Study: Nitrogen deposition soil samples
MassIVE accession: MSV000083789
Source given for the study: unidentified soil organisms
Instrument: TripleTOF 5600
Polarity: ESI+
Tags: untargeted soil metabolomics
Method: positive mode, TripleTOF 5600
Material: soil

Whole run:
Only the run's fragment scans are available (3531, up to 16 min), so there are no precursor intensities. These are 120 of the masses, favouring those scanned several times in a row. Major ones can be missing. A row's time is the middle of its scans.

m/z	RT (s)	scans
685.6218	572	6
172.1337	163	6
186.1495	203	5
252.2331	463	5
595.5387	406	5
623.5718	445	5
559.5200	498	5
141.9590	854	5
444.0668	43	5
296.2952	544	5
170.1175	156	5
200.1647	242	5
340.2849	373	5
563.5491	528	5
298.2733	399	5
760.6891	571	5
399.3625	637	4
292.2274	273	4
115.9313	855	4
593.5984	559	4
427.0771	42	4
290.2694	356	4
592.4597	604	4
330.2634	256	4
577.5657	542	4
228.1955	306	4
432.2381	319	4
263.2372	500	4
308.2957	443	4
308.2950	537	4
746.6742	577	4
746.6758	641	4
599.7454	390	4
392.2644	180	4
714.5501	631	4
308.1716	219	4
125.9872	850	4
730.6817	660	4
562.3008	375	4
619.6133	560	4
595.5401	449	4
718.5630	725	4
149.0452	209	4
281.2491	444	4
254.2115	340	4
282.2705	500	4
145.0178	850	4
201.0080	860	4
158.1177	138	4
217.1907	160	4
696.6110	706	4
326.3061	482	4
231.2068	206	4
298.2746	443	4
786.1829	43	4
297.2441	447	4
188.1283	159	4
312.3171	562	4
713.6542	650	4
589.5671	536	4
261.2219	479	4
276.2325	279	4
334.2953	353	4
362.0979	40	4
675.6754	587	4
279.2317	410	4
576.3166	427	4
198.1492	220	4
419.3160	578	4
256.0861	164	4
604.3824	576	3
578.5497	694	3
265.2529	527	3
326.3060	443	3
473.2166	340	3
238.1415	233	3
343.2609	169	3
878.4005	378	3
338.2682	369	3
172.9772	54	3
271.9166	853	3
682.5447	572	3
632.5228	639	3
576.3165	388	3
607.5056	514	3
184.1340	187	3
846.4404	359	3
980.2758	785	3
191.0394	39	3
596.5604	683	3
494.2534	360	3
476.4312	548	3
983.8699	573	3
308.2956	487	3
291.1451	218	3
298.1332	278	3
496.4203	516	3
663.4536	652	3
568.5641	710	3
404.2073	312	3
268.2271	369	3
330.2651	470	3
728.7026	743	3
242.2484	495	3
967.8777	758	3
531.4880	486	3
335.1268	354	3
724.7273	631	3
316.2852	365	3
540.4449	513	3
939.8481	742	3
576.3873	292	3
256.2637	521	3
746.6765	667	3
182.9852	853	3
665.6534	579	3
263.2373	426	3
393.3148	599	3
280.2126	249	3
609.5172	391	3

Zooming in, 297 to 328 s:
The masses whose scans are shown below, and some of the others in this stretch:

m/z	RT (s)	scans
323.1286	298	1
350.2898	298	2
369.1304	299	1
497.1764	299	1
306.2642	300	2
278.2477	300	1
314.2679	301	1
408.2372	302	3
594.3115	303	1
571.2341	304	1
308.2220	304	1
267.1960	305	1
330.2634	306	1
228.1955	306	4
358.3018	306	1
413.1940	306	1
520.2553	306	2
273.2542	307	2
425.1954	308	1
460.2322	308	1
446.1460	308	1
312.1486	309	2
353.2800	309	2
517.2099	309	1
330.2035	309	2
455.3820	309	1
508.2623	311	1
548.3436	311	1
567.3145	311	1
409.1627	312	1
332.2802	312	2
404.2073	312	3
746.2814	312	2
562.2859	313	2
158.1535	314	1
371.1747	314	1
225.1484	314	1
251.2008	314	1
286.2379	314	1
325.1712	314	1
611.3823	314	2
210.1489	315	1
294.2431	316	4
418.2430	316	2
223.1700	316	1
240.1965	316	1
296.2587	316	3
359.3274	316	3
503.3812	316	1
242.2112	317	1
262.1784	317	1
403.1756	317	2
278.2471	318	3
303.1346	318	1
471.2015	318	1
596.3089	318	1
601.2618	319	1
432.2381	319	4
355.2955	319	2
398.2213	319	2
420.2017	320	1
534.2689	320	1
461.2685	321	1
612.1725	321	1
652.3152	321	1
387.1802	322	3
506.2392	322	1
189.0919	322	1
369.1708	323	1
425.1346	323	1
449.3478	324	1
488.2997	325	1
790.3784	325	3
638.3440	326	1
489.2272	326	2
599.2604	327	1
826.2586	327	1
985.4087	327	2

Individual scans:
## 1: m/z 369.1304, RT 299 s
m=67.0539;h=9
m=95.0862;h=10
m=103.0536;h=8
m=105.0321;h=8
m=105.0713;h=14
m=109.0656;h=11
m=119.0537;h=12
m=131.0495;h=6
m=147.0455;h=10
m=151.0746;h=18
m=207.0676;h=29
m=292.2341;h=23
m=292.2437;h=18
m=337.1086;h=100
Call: Low-mass fragments fit 105.0713 C8H9+, 95.0862 C7H11+, 67.0539 C5H7+.

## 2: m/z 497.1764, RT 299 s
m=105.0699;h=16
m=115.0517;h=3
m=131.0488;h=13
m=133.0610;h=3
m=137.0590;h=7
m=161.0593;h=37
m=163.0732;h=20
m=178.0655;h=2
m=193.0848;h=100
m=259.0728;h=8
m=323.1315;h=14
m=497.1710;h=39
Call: Likely formula C25H30O9 ([M+Na]+, ion C25H30NaO9+). (p = 0.97).
Possible structures for C25H30O9 [M+Na]+ (probability):
  COc1cc(C(OC)C(COC(C)=O)Oc2ccc(C=CCOC(C)=O)cc2OC)ccc1O (in silico) (0.06)
  COCC=Cc1ccc(OC(COC(C)=O)C(OC(C)=O)c2ccc(O)c(OC)c2)c(OC)c1 (in silico) (0.03)
  COc1ccc(C(OC(C)=O)C(COC(C)=O)Oc2ccc(C(C)OC(C)=O)cc2)cc1OC (0.03)
  something else (0.88)
Assigned peaks:
  105.0699: C8H9+
  131.0488: C9H7O+
  137.0590: C8H9O2+
  161.0593: C10H9O2+
  163.0732: C8H12NaO2+
  193.0848: C9H14NaO3+
  259.0728: C16H12NaO2+

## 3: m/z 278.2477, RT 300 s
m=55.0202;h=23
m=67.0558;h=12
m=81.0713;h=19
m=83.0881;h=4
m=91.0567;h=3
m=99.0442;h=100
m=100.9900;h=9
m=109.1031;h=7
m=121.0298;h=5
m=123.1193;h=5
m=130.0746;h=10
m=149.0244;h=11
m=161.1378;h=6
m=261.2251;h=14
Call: Ion formula C18H32NO+; adduct and structure open. A better scan would help confirm this. Much of the strong signal is not assigned to this ion.

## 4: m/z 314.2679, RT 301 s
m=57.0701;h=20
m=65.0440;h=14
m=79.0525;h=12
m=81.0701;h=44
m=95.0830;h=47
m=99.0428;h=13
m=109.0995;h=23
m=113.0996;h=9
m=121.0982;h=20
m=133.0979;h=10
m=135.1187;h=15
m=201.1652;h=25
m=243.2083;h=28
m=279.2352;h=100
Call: Ion formula C18H36NO3+; adduct and structure open. A better scan would help confirm this.

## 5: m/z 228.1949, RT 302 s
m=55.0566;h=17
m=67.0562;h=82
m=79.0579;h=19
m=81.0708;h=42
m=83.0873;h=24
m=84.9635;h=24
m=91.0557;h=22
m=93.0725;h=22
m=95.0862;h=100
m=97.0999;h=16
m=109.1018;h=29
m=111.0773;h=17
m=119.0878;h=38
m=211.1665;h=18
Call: Tentative composition C13H26NO2+. Much of the strong signal is not assigned to this ion.

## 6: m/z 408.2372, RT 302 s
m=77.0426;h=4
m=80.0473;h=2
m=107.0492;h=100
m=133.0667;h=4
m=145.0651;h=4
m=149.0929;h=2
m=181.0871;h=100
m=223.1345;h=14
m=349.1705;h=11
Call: Tentative composition C22H34NO6+. (p = 0.85).
Assigned peaks:
  107.0492: C7H7O+
  181.0871: C10H13O3+
  223.1345: C13H19O3+

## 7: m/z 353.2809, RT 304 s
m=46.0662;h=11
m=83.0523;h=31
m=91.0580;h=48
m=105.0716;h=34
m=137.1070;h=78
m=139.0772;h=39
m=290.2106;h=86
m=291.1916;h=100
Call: Tentative composition C20H37N2O3+.

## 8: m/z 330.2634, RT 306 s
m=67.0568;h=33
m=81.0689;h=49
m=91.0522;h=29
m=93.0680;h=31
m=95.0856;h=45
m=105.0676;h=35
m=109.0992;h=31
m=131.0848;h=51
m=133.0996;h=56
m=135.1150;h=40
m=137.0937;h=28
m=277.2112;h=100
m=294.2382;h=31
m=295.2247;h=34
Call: Ion formula C18H36NO4+; adduct and structure open. Much of the strong signal is not assigned to this ion.

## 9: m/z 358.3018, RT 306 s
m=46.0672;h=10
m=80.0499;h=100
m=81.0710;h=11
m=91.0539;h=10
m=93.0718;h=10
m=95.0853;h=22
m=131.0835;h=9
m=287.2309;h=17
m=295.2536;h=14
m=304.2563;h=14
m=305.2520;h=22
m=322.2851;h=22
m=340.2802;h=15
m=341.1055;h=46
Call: Low-mass fragments fit 81.0710 C6H9+, 80.0499 C5H6N+.

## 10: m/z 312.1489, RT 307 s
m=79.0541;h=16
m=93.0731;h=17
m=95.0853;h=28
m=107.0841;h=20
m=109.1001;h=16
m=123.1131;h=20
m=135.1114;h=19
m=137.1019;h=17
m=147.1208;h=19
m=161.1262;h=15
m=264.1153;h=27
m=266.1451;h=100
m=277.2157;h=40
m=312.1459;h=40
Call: Precursor loses CH2O2 to 266.1451. Low-mass fragments fit 79.0541 C6H7+.

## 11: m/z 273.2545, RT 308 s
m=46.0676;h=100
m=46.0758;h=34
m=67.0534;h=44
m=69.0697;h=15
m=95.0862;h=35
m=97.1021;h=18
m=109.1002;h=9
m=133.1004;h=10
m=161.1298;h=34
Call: Low-mass fragments fit 97.1021 C7H13+, 95.0862 C7H11+, 69.0697 C5H9+.

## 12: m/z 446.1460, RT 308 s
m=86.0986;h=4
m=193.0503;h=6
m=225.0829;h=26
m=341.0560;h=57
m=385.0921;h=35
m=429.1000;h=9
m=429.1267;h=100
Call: Tentative composition C22H24NO9+. A better scan would help confirm this.

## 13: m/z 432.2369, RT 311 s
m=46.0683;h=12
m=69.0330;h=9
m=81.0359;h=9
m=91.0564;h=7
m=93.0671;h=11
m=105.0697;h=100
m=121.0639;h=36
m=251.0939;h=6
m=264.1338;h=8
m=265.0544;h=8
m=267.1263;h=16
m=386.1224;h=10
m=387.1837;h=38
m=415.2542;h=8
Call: Tentative composition C24H34NO6+. (p = 0.85).
Assigned peaks:
  69.0330: C4H5O+
  105.0697: C8H9+
  121.0639: C8H9O+
  251.0939: C13H15O5+
  267.1263: C17H17NO2+•
  387.1837: C22H27O6+ loss of C2H7N

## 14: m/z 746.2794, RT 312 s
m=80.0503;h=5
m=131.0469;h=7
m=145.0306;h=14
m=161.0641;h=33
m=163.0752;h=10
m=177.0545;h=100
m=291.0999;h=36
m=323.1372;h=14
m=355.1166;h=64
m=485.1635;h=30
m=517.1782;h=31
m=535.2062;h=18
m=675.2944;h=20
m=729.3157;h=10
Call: Ion formula C40H44NO13+; adduct and structure open. A better scan would help confirm this. (p = 0.95).
Assigned peaks:
  163.0752: C10H11O2+
  177.0545: C10H9O3+
  323.1372: C16H21NO6+•
  355.1166: C20H19O6+
  535.2062: C26H33NO11+•

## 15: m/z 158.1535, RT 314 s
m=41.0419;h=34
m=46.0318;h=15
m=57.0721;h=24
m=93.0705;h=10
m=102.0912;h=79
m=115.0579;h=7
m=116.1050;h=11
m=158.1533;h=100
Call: Tentative composition C9H20NO+. This spectrum alone may not be enough to confirm it.

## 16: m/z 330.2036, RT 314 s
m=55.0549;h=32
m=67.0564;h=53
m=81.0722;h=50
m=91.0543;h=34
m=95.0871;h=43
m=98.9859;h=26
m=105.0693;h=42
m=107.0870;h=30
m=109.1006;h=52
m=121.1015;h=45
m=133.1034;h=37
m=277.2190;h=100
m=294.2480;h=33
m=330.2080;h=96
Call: Low-mass fragments fit 121.1015 C9H13+, 107.0870 C8H11+, 91.0543 C7H7+, 55.0549 C4H7+. Possible markers: 91.0543 (benzyl or tropylium).

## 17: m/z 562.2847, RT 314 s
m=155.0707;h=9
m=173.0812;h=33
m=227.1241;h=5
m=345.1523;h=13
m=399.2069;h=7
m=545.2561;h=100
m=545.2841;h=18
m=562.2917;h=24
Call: Precursor loses NH3 to 545.2561.

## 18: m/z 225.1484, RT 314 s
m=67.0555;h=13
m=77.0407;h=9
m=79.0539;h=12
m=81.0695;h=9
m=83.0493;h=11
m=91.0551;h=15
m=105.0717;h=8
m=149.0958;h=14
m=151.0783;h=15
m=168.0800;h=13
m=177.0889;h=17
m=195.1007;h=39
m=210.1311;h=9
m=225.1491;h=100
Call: Ion formula C13H21O3+; adduct and structure open. (p = 0.95).
Possible structures for C13H20O3 [M+H]+ (probability):
  Methyl jasmonate, CCC=CCC1C(=O)CCC1CC(=O)OC (0.25)
  something else (0.75)
Assigned peaks:
  67.0555: C5H7+
  79.0539: C6H7+
  81.0695: C6H9+
  83.0493: C5H7O+
  91.0551: C7H7+
  149.0958: C10H13O+ loss of C3H8O2
  195.1007: C11H15O3+ loss of C2H6
  225.1491: C13H21O3+ precursor

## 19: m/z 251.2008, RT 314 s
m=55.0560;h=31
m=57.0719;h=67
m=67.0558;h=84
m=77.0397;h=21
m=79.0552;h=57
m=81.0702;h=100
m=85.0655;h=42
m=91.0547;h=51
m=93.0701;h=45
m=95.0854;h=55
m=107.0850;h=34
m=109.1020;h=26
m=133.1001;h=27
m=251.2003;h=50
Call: Ion formula C16H27O2+; adduct and structure open. (p = 1.00).
Assigned peaks:
  77.0397: C6H5+
  79.0552: C6H7+
  81.0702: C6H9+
  85.0655: C5H9O+
  91.0547: C7H7+
  93.0701: C7H9+
  95.0854: C7H11+
  107.0850: C8H11+
  109.1020: C8H13+
  251.2003: C16H27O2+ precursor

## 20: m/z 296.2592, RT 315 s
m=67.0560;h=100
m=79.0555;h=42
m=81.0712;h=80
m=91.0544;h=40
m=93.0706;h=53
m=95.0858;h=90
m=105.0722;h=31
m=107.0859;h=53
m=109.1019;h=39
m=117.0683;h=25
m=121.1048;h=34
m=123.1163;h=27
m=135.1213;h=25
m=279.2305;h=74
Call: Ion formula C18H34NO2+; adduct and structure open. (p = 1.00).
Assigned peaks:
  79.0555: C6H7+
  81.0712: C6H9+
  91.0544: C7H7+
  93.0706: C7H9+
  95.0858: C7H11+
  107.0859: C8H11+
  109.1019: C8H13+
  123.1163: C9H15+
  279.2305: C18H31O2+ loss of NH3

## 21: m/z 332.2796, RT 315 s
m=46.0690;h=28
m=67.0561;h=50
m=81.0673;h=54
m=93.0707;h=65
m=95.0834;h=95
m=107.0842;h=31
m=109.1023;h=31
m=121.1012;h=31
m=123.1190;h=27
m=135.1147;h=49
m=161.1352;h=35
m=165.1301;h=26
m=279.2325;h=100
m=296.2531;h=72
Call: Tentative composition C18H38NO4+.

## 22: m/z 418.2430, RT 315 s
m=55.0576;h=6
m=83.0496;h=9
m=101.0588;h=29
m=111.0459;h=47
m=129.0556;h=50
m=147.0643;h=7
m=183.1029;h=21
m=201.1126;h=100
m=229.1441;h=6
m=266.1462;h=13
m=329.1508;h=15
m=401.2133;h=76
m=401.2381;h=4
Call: Ion formula C20H36NO8+; adduct and structure open. (p = 1.00).
Assigned peaks:
  83.0496: C5H7O+
  101.0588: C5H9O2+
  129.0556: C6H9O3+
  147.0643: C6H11O4+
  183.1029: C10H15O3+
  201.1126: C10H17O4+
  229.1441: C12H21O4+

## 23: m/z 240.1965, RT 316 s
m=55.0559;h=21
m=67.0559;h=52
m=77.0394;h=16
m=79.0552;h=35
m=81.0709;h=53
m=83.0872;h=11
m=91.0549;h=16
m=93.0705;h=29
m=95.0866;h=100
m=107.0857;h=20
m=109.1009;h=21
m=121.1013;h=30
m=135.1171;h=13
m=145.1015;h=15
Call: Ion formula C14H26NO2+; adduct and structure open. (p = 0.99).
Assigned peaks:
  77.0394: C6H5+
  79.0552: C6H7+
  81.0709: C6H9+
  91.0549: C7H7+
  93.0705: C7H9+
  95.0866: C7H11+
  107.0857: C8H11+
  109.1009: C8H13+
  121.1013: C9H13+
  135.1171: C10H15+
  145.1015: C11H13+

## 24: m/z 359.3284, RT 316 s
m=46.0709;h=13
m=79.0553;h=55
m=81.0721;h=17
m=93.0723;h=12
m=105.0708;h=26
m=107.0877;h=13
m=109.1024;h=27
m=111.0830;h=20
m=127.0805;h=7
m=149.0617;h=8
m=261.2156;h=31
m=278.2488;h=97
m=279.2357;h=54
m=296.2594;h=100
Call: Low-mass fragments fit 109.1024 C8H13+, 105.0708 C8H9+, 79.0553 C6H7+. Ranked ion formulas (unconfirmed): C20H43N2O3+, score 0.26.

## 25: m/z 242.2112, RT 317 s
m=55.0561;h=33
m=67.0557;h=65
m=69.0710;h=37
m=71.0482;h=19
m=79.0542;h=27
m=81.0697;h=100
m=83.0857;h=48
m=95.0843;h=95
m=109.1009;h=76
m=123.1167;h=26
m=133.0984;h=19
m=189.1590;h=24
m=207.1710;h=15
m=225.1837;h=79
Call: Ion formula C14H28NO2+; adduct and structure open. (p = 0.97).
Assigned peaks:
  67.0557: C5H7+
  69.0710: C5H9+
  71.0482: C4H7O+
  79.0542: C6H7+
  81.0697: C6H9+
  83.0857: C6H11+
  109.1009: C8H13+
  123.1167: C9H15+
  225.1837: C14H25O2+ loss of NH3

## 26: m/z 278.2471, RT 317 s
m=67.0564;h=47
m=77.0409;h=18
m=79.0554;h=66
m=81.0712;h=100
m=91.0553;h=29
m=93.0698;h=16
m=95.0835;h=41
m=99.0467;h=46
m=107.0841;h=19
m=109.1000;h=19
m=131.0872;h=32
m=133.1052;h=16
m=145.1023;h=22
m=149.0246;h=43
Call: Ion formula C18H32NO+; adduct and structure open.

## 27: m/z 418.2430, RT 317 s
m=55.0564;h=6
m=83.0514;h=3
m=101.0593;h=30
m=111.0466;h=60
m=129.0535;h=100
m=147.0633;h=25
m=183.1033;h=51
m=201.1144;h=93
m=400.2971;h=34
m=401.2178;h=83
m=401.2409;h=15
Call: Ion formula C20H36NO8+; adduct and structure open. (p = 1.00).
Assigned peaks:
  101.0593: C5H9O2+
  183.1033: C10H15O3+
  201.1144: C13H15NO+•
  401.2178: C20H33O8+ loss of NH3
  401.2409: C20H35NO7+•

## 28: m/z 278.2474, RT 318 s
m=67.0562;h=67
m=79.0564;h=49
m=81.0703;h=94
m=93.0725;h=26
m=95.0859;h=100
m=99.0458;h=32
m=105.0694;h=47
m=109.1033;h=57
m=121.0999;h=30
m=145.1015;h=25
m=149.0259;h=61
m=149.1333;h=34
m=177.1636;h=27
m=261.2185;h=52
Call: Ion formula C18H32NO+; adduct and structure open.

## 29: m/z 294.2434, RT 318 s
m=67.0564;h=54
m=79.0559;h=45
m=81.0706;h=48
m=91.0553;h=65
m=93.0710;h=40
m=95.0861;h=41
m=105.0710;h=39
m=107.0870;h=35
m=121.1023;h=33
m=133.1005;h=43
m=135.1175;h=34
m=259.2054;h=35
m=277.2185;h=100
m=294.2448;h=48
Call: Ion formula C18H32NO2+; adduct and structure open. A better scan would help confirm this. (p = 0.95).
Assigned peaks:
  81.0706: C6H9+
  91.0553: C7H7+
  93.0710: C7H9+
  95.0861: C7H11+
  105.0710: C8H9+
  107.0870: C8H11+
  121.1023: C9H13+
  133.1005: C10H13+
  135.1175: C10H15+
  259.2054: C18H27O+ loss of H2O + NH3
  277.2185: C18H29O2+ loss of NH3
  294.2448: C18H32NO2+ precursor

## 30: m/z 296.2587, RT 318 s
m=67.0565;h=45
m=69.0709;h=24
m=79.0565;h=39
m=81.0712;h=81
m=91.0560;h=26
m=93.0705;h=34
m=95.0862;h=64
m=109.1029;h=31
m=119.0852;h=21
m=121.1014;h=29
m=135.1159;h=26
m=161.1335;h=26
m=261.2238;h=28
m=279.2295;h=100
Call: Ion formula C18H34NO2+; adduct and structure open. (p = 0.98).
Assigned peaks:
  69.0709: C5H9+
  81.0712: C6H9+
  93.0705: C7H9+
  95.0862: C7H11+
  119.0852: C9H11+
  121.1014: C9H13+
  135.1159: C10H15+
  161.1335: C12H17+
  261.2238: C18H29O+ loss of H2O + NH3

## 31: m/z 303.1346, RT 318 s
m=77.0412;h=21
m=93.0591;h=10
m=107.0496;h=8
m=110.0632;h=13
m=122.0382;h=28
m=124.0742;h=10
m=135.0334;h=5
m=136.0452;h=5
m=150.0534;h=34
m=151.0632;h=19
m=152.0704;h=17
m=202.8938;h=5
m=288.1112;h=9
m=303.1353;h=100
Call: Likely formula C16H18N2O4 ([M+H]+, ion C16H19N2O4+).

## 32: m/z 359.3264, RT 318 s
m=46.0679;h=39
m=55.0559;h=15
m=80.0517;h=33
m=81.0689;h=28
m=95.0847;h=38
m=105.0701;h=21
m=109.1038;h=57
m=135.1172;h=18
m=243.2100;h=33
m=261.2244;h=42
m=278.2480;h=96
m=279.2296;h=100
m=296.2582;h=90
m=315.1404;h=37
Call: Low-mass fragments fit 135.1172 C10H15+, 105.0701 C8H9+.

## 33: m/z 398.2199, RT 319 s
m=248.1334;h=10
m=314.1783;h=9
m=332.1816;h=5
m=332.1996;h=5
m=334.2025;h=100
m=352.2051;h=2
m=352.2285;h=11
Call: Precursor loses CH2O2 + H2O to 334.2025.

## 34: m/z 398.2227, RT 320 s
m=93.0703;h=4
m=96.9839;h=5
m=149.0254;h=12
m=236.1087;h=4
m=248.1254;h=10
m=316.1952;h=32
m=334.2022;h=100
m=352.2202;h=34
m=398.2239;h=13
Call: No confident match or formula.

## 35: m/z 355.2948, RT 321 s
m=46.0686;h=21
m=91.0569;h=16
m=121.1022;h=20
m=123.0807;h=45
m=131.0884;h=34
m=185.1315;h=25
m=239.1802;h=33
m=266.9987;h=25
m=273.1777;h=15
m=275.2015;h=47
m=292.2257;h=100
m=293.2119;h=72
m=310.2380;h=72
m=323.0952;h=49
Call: Precursor loses C2H7N to 310.2380. Low-mass fragments fit 121.1022 C9H13+. Ranked ion formulas (unconfirmed): C20H39N2O3+, score 0.20.

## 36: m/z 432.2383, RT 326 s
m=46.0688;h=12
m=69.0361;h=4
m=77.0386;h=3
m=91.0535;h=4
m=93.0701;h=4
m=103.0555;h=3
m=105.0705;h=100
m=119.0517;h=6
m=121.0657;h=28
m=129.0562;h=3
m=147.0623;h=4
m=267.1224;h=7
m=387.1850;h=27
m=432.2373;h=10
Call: Tentative composition C24H34NO6+. (p = 0.85).
Assigned peaks:
  91.0535: C7H7+
  93.0701: C7H9+
  105.0705: C8H9+
  121.0657: C8H9O+
  267.1224: C14H19O5+
  432.2373: C24H34NO6+ precursor

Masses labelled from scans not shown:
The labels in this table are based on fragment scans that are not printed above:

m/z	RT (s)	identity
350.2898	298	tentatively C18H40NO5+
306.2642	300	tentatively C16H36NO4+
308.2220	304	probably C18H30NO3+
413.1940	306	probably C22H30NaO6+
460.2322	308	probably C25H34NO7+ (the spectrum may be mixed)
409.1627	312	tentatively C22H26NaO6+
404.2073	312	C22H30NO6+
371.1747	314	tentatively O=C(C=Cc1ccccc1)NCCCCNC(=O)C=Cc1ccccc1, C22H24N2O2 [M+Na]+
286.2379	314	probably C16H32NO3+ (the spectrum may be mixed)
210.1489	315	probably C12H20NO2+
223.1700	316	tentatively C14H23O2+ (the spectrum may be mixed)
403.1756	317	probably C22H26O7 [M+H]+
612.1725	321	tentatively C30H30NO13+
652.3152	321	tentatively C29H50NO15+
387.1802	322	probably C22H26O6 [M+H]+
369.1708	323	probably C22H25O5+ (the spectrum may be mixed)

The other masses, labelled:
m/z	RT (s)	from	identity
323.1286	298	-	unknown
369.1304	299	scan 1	unknown
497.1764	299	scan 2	probably C25H30O9 [M+Na]+
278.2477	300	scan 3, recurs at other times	probably C18H32NO+ (the spectrum may be mixed) (perhaps background, or a peak's tail)
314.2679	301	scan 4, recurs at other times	probably C18H36NO3+ (perhaps background, or a peak's tail)
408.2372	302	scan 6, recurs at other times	tentatively C22H34NO6+ (perhaps background, or a peak's tail)
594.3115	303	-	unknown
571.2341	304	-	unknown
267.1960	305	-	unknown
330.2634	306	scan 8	probably C18H36NO4+ (the spectrum may be mixed)
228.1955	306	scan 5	tentatively C13H26NO2+ (the spectrum may be mixed)
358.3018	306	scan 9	unknown
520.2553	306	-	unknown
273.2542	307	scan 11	unknown
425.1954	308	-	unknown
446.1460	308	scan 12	tentatively C22H24NO9+
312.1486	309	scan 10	unknown
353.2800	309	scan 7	tentatively C20H37N2O3+
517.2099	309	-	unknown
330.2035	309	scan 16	unknown
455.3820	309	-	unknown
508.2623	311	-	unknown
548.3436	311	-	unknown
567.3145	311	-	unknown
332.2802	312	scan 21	tentatively C18H38NO4+
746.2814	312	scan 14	probably C40H44NO13+
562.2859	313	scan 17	unknown
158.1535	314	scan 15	tentatively C9H20NO+
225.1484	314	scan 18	C13H21O3+
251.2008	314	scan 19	C16H27O2+
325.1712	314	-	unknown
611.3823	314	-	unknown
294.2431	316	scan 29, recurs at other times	probably C18H32NO2+ (perhaps background, or a peak's tail)
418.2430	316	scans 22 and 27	C20H36NO8+
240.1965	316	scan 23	C14H26NO2+
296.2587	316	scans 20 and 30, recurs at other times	C18H34NO2+ (perhaps background, or a peak's tail)
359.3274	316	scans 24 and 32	unknown
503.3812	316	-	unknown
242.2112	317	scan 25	C14H28NO2+
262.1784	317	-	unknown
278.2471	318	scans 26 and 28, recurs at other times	probably C18H32NO+ (perhaps background, or a peak's tail)
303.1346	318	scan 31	probably C16H18N2O4 [M+H]+
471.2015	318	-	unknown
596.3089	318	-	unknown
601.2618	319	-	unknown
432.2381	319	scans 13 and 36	tentatively C24H34NO6+
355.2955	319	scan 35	unknown
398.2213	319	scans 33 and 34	unknown
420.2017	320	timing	probably [M+NH4]+ of the molecule that gives 403.1756 (C22H26O7)
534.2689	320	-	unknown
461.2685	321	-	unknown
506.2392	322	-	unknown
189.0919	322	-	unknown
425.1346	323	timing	probably [M+K]+ of the molecule that gives 387.1802 (C22H26O6)
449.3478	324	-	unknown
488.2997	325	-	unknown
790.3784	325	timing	probably [2M+NH4]+ of the molecule that gives 387.1802 (C22H26O6)
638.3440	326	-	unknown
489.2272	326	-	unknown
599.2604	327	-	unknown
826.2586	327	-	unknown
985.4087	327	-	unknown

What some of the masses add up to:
- At 317 s, 2 masses probably come from one molecule, C22H26O7: 403.1756 [M+H]+ and 420.2017 [M+NH4]+.
- At 322 s, 3 masses probably come from one molecule, C22H26O6: 387.1802 [M+H]+, 425.1346 [M+K]+ and 790.3784 [2M+NH4]+.